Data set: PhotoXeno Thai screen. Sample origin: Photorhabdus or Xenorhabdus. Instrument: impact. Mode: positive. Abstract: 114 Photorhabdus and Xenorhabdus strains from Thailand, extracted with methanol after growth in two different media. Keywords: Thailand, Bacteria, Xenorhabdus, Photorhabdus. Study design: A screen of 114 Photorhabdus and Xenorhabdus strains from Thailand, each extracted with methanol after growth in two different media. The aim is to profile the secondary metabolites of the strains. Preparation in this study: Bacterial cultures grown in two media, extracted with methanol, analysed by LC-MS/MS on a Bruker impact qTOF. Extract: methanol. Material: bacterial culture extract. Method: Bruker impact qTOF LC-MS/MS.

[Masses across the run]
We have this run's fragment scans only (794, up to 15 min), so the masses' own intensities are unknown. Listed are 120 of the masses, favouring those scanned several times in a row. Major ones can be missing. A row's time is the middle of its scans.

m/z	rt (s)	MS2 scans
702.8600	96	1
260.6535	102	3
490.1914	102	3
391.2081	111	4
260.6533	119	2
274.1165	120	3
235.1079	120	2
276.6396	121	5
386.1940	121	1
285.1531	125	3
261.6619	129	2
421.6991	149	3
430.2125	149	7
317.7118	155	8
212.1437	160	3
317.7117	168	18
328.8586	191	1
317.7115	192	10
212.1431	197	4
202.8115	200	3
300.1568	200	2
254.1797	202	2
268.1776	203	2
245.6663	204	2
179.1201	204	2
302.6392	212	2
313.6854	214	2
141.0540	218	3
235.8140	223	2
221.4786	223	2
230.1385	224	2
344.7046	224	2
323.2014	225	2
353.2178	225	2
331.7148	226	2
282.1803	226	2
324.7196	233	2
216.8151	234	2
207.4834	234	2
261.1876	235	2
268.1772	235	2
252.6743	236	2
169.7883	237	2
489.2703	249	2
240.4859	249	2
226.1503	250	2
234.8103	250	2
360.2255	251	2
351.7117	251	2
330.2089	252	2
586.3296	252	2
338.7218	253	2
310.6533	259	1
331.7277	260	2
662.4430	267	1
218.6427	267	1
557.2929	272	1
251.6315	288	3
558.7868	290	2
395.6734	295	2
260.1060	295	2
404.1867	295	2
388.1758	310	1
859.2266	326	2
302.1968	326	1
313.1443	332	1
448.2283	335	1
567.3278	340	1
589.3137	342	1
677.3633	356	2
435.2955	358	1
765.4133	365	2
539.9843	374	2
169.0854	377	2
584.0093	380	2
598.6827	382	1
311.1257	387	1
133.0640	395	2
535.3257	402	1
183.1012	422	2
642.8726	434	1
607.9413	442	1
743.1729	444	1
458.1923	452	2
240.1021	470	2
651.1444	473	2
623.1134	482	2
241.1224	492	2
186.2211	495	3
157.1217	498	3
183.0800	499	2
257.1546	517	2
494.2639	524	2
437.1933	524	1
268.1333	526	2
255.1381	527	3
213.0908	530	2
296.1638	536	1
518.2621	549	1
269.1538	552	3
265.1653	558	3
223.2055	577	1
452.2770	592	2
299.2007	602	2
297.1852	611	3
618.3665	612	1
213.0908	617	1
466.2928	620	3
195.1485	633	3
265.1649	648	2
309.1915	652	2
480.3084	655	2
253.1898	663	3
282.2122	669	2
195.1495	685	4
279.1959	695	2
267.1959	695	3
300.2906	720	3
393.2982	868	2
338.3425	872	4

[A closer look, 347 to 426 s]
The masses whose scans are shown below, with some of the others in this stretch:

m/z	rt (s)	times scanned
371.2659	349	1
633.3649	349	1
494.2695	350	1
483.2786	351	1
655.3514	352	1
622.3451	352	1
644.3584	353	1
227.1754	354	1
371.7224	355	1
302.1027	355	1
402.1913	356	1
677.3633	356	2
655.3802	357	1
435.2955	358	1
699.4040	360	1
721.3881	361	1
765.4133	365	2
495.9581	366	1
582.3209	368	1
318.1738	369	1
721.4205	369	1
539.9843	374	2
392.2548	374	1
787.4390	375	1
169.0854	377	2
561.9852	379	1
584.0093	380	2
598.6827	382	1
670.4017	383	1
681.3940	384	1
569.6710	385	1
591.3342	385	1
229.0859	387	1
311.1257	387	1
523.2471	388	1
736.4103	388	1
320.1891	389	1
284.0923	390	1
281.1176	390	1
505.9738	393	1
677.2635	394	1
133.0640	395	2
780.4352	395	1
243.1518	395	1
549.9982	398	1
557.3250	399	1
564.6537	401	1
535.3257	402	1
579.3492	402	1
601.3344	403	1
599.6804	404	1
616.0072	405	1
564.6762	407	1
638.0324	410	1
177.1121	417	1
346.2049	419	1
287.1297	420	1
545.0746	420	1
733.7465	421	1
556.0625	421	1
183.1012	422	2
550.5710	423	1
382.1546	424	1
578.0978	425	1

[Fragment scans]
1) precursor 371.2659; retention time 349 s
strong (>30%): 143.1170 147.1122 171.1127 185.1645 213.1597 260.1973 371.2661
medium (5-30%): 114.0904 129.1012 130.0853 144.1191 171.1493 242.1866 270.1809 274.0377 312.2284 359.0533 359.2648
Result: Tentative composition C23H35N2O2+. A better scan would help confirm this.

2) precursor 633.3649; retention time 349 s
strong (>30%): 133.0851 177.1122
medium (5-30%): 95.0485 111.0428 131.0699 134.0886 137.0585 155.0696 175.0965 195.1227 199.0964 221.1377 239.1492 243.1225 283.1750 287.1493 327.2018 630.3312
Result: Tentative composition C28H57O15+. A better scan would help confirm this.
Candidates for C28H56O15 [M+H]+, with the chance of each: COC(=O)CCOCCOCCOCCOCCOCCOCCOCCOCCOCCOCCOCCOCCO 0.27; CC(=O)OCCOCCOCCOCCOCCOCCOCCOCCOCCOCCOCCOCCOCCO 0.07; not listed 0.66

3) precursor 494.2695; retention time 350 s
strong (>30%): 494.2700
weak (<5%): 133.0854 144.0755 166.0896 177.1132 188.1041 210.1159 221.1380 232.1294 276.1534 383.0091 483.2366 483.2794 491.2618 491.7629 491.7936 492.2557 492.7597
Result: Tentative formulas, best first: C30H40NO3S+ 0.11. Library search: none.

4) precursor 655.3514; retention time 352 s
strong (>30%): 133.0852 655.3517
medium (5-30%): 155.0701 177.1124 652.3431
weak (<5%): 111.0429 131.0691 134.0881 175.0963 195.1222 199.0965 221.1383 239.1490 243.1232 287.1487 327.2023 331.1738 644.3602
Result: Assigned ions: 177.1124 C8H17O4+, 155.0701 C8H11O3+, 133.0852 C6H13O3+. Ion C30H55O15+, likely [M+H]+ of C30H54O15; structure open.

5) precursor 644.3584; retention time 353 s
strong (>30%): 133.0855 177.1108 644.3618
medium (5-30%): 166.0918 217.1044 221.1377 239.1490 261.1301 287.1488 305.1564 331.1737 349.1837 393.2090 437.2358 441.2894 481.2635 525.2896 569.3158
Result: Tentative formulas, best first: C32H54NO12+ 0.17. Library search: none.

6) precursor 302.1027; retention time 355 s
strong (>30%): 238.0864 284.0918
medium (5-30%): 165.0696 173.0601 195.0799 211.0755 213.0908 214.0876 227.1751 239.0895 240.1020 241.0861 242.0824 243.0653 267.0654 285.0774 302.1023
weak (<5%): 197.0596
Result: Likely metal adduct ion.

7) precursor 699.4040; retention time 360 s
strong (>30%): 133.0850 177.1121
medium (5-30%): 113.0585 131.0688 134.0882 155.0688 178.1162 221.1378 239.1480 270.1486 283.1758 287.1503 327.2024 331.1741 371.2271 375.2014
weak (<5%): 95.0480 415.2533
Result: Tentative formulas, best first: C42H53F2N4O3+ 0.37. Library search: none.

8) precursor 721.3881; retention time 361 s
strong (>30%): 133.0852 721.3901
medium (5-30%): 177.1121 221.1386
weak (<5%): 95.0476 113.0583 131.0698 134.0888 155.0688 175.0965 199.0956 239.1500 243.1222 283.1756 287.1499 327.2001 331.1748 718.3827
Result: Tentative formulas, best first: C42H57O10+ 0.21. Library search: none.

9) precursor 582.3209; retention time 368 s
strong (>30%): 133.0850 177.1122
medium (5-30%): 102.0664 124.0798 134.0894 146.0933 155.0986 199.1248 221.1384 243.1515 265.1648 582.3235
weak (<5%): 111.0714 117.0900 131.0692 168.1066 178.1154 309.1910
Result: Peaks explained: 221.1384 C10H21O5+, 199.1248 C12H20Cl+, 177.1122 C8H17O4+, 133.0850 C6H13O3+. Tentative composition C24H53ClNO12+.
Candidates for C24H49ClO12 [M+NH4]+, with the chance of each: OCCOCCOCCOCCOCCOCCOCCOCCOCCOCCOCCOCCCl 0.50; not listed 0.50

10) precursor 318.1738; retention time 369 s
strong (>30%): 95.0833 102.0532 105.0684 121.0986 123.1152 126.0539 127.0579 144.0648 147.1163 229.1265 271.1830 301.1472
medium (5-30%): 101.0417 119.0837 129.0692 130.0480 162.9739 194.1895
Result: Mass differences fit NH3 to 301.1472. By mass alone: 102.0532 C4H8NO2+. Tentative formulas, best first: C15H28NO4S+ 0.34. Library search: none.

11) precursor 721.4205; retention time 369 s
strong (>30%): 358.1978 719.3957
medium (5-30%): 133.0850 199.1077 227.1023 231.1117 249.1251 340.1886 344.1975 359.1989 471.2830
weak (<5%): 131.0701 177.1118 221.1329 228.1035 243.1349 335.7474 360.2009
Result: Tentative formulas, best first: C43H62O7P+ 0.08. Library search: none.

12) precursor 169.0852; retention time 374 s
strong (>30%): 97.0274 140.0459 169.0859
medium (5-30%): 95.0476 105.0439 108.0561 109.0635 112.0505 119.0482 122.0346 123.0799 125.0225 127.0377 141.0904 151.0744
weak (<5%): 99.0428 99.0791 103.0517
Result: Mass differences fit H2O to 151.0744, CH2O2 to 123.0799, C2H4O2 to 109.0635. Assigned ions: 151.0744 C9H11O2+, 123.0799 C8H11O+, 119.0482 C8H7O+, 109.0635 C7H9O+, 97.0274 C5H5O2+, 95.0476 C6H7O+. Tentatively Annularin E, CCCc1cc(OC)cc(=O)o1 (C9H12O3, [M+H]+).
Candidates for C9H12O3 [M+H]+, with the chance of each: Annularin E, CCCc1cc(OC)cc(=O)o1 0.65; 2-methoxy-6-propylpyran-4-one, CCCc1cc(=O)cc(OC)o1 0.03; not listed 0.32

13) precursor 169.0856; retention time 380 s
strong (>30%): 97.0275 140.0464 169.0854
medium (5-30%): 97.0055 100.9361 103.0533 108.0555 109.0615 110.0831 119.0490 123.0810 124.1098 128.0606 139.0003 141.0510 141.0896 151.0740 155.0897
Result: Composition C9H13O3+; not identified further.

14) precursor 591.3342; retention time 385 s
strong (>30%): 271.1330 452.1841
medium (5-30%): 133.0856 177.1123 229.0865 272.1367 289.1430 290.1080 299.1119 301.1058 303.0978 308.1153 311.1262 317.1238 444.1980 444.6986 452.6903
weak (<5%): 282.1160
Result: Tentative formulas, best first: C29H51O12+ 0.26. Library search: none.

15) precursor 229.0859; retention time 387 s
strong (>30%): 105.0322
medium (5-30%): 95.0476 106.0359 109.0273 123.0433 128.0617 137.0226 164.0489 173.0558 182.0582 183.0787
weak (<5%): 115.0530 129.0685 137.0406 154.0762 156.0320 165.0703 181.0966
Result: Assigned ions: 123.0433 C7H7O2+, 105.0322 C7H5O+. Ion C14H13O3+, likely [M+H]+ of C14H12O3; structure open.

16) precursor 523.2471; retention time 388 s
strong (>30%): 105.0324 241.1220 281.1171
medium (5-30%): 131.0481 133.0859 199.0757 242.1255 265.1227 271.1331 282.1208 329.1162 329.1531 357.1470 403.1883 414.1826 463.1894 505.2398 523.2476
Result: Mass differences fit H2O to 505.2398. Tentative formulas, best first: C34H35O5+ 0.55; C22H39N2O12+ 0.35. Assuming C34H35O5+: fragments: 281.1171 C18H17O3+, 241.1220 C16H17O2+, 105.0324 C7H5O+. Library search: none.

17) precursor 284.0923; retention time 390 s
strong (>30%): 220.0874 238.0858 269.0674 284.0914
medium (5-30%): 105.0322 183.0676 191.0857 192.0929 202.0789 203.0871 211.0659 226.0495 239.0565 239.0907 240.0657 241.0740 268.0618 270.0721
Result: Mass differences fit CH2O2 to 238.0858. Tentative formulas, best first: C16H14NO4+ 0.45. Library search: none.

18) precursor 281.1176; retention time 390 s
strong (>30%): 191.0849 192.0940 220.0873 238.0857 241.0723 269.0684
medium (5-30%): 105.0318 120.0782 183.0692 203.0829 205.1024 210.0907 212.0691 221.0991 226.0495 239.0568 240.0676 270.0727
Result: Mass differences fit C2H4O2 to 221.0991. Fragments: 203.0829 C16H11+, 191.0849 C15H11+, 105.0318 C7H5O+. Tentative composition C18H17O3+. Much of the strong signal is not assigned to this ion.

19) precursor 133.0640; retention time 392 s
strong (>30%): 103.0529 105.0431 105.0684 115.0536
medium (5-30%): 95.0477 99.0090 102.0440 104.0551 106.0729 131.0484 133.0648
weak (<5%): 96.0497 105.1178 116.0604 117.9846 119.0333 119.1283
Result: Assigned product ions: 115.0536 C9H7+, 105.0684 C8H9+, 103.0529 C8H7+. Composition C9H9O+; not identified further.
Candidates for C9H8O [M+H]+, with the chance of each: 2H-1-Benzopyran, C1=Cc2ccccc2OC1 0.17; 4-prop-2-ynylphenol, C#CCc1ccc(O)cc1 0.08; not listed 0.75

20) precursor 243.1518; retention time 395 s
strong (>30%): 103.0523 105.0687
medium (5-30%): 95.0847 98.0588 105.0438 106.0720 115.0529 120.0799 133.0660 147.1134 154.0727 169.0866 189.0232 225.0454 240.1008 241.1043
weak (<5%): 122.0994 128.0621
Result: Tentative formulas, best first: C12H23N2OS+ 0.14. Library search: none.

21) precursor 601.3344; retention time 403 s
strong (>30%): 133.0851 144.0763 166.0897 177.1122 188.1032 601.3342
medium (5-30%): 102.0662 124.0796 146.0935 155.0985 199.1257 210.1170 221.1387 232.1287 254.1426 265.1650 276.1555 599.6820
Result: Tentative formulas, best first: C27H54O12P+ 0.08. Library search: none.

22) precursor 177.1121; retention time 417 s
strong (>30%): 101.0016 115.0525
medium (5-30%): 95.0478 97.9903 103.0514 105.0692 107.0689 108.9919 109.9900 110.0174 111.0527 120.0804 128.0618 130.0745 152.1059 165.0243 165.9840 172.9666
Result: By mass alone: 107.0689 C4H11O3+. No formula scored well. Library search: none.

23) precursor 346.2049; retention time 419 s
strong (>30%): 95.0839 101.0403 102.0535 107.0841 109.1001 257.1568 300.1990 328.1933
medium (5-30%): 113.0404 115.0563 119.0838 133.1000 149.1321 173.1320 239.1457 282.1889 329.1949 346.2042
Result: Mass differences fit H2O to 328.1933, CH2O2 to 300.1990, CH2O2 + H2O to 282.1889. Tentative composition C17H29N3NaO3+. Another ion of the same compound would help confirm this.

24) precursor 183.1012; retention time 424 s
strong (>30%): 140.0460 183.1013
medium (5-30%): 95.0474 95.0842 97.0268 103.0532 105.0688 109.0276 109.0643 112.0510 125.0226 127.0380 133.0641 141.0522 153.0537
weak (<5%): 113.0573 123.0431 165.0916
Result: Assigned ions: 105.0688 C8H9+, 97.0268 C5H5O2+, 95.0842 C7H11+. Ion C10H15O3+, likely [M+H]+ of C10H14O3; structure open.

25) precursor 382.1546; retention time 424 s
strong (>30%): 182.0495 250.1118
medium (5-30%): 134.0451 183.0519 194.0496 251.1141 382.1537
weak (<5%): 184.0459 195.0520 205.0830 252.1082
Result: Mass differences fit C5H8O4 to 250.1118. Fragment formulas: 194.0496 C7H8N5S+, 184.0459 C5H6N5O3+, 182.0495 C6H8N5S+. [M+H]+ of C16H23N5O4S, probably CSc1nc(NCC=C(C)C)c2ncn(C3OC(CO)C(O)C3O)c2n1. Class: Purine nucleosides.
Candidates for C16H23N5O4S [M+H]+, with the chance of each: CSc1nc(NCC=C(C)C)c2ncn(C3OC(CO)C(O)C3O)c2n1 0.75; not listed 0.25

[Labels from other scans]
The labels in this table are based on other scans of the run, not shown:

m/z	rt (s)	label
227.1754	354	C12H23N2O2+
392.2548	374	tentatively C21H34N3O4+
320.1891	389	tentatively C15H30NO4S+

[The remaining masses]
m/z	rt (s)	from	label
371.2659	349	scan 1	tentatively C23H35N2O2+
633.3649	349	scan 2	tentatively C28H57O15+, in a PEG-type series, so probably a contaminant
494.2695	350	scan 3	not assigned
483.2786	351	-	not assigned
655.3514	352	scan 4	probably C30H54O15 [M+H]+
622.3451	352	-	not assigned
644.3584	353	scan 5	not assigned
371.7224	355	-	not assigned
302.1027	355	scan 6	probably a metal adduct ion
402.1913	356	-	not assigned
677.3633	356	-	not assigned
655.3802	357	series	likely an ethoxylated polymer, in a series 44.026 Da apart in neutral mass
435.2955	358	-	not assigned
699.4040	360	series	likely an ethoxylated polymer, in a series 44.026 Da apart in neutral mass
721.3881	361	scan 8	not assigned
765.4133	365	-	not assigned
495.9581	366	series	likely an ethoxylated polymer, in a series 44.026 Da apart in neutral mass
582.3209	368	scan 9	tentatively C24H53ClNO12+
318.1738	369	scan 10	not assigned
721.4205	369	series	likely an ethoxylated polymer, in a series 44.026 Da apart in neutral mass
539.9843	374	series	likely an ethoxylated polymer, in a series 44.026 Da apart in neutral mass
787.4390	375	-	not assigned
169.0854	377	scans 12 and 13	tentatively Annularin E, C9H12O3 [M+H]+
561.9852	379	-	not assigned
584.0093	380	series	likely an ethoxylated polymer, in a series 44.026 Da apart in neutral mass
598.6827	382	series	likely an ethoxylated polymer, in a series 44.026 Da apart in neutral mass
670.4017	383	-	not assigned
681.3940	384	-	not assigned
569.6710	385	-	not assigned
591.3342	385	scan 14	not assigned
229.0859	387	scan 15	probably C14H12O3 [M+H]+
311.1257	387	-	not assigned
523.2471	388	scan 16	not assigned
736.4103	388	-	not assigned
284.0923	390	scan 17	not assigned
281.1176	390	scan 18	tentatively C18H17O3+ (the spectrum may be mixed)
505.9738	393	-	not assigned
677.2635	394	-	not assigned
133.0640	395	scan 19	C9H9O+
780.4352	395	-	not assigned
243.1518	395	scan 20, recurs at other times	not assigned (perhaps background, or a peak's tail)
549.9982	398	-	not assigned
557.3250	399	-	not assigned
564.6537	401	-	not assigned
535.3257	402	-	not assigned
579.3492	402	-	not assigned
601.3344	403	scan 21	not assigned
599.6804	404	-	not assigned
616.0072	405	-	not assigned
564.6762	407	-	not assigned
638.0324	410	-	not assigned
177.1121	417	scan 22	not assigned
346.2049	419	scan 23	tentatively C17H29N3NaO3+
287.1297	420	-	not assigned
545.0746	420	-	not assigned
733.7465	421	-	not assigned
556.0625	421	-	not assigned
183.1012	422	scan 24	probably C10H14O3 [M+H]+
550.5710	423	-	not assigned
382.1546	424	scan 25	likely CSc1nc(NCC=C(C)C)c2ncn(C3OC(CO)C(O)C3O)c2n1, C16H23N5O4S [M+H]+
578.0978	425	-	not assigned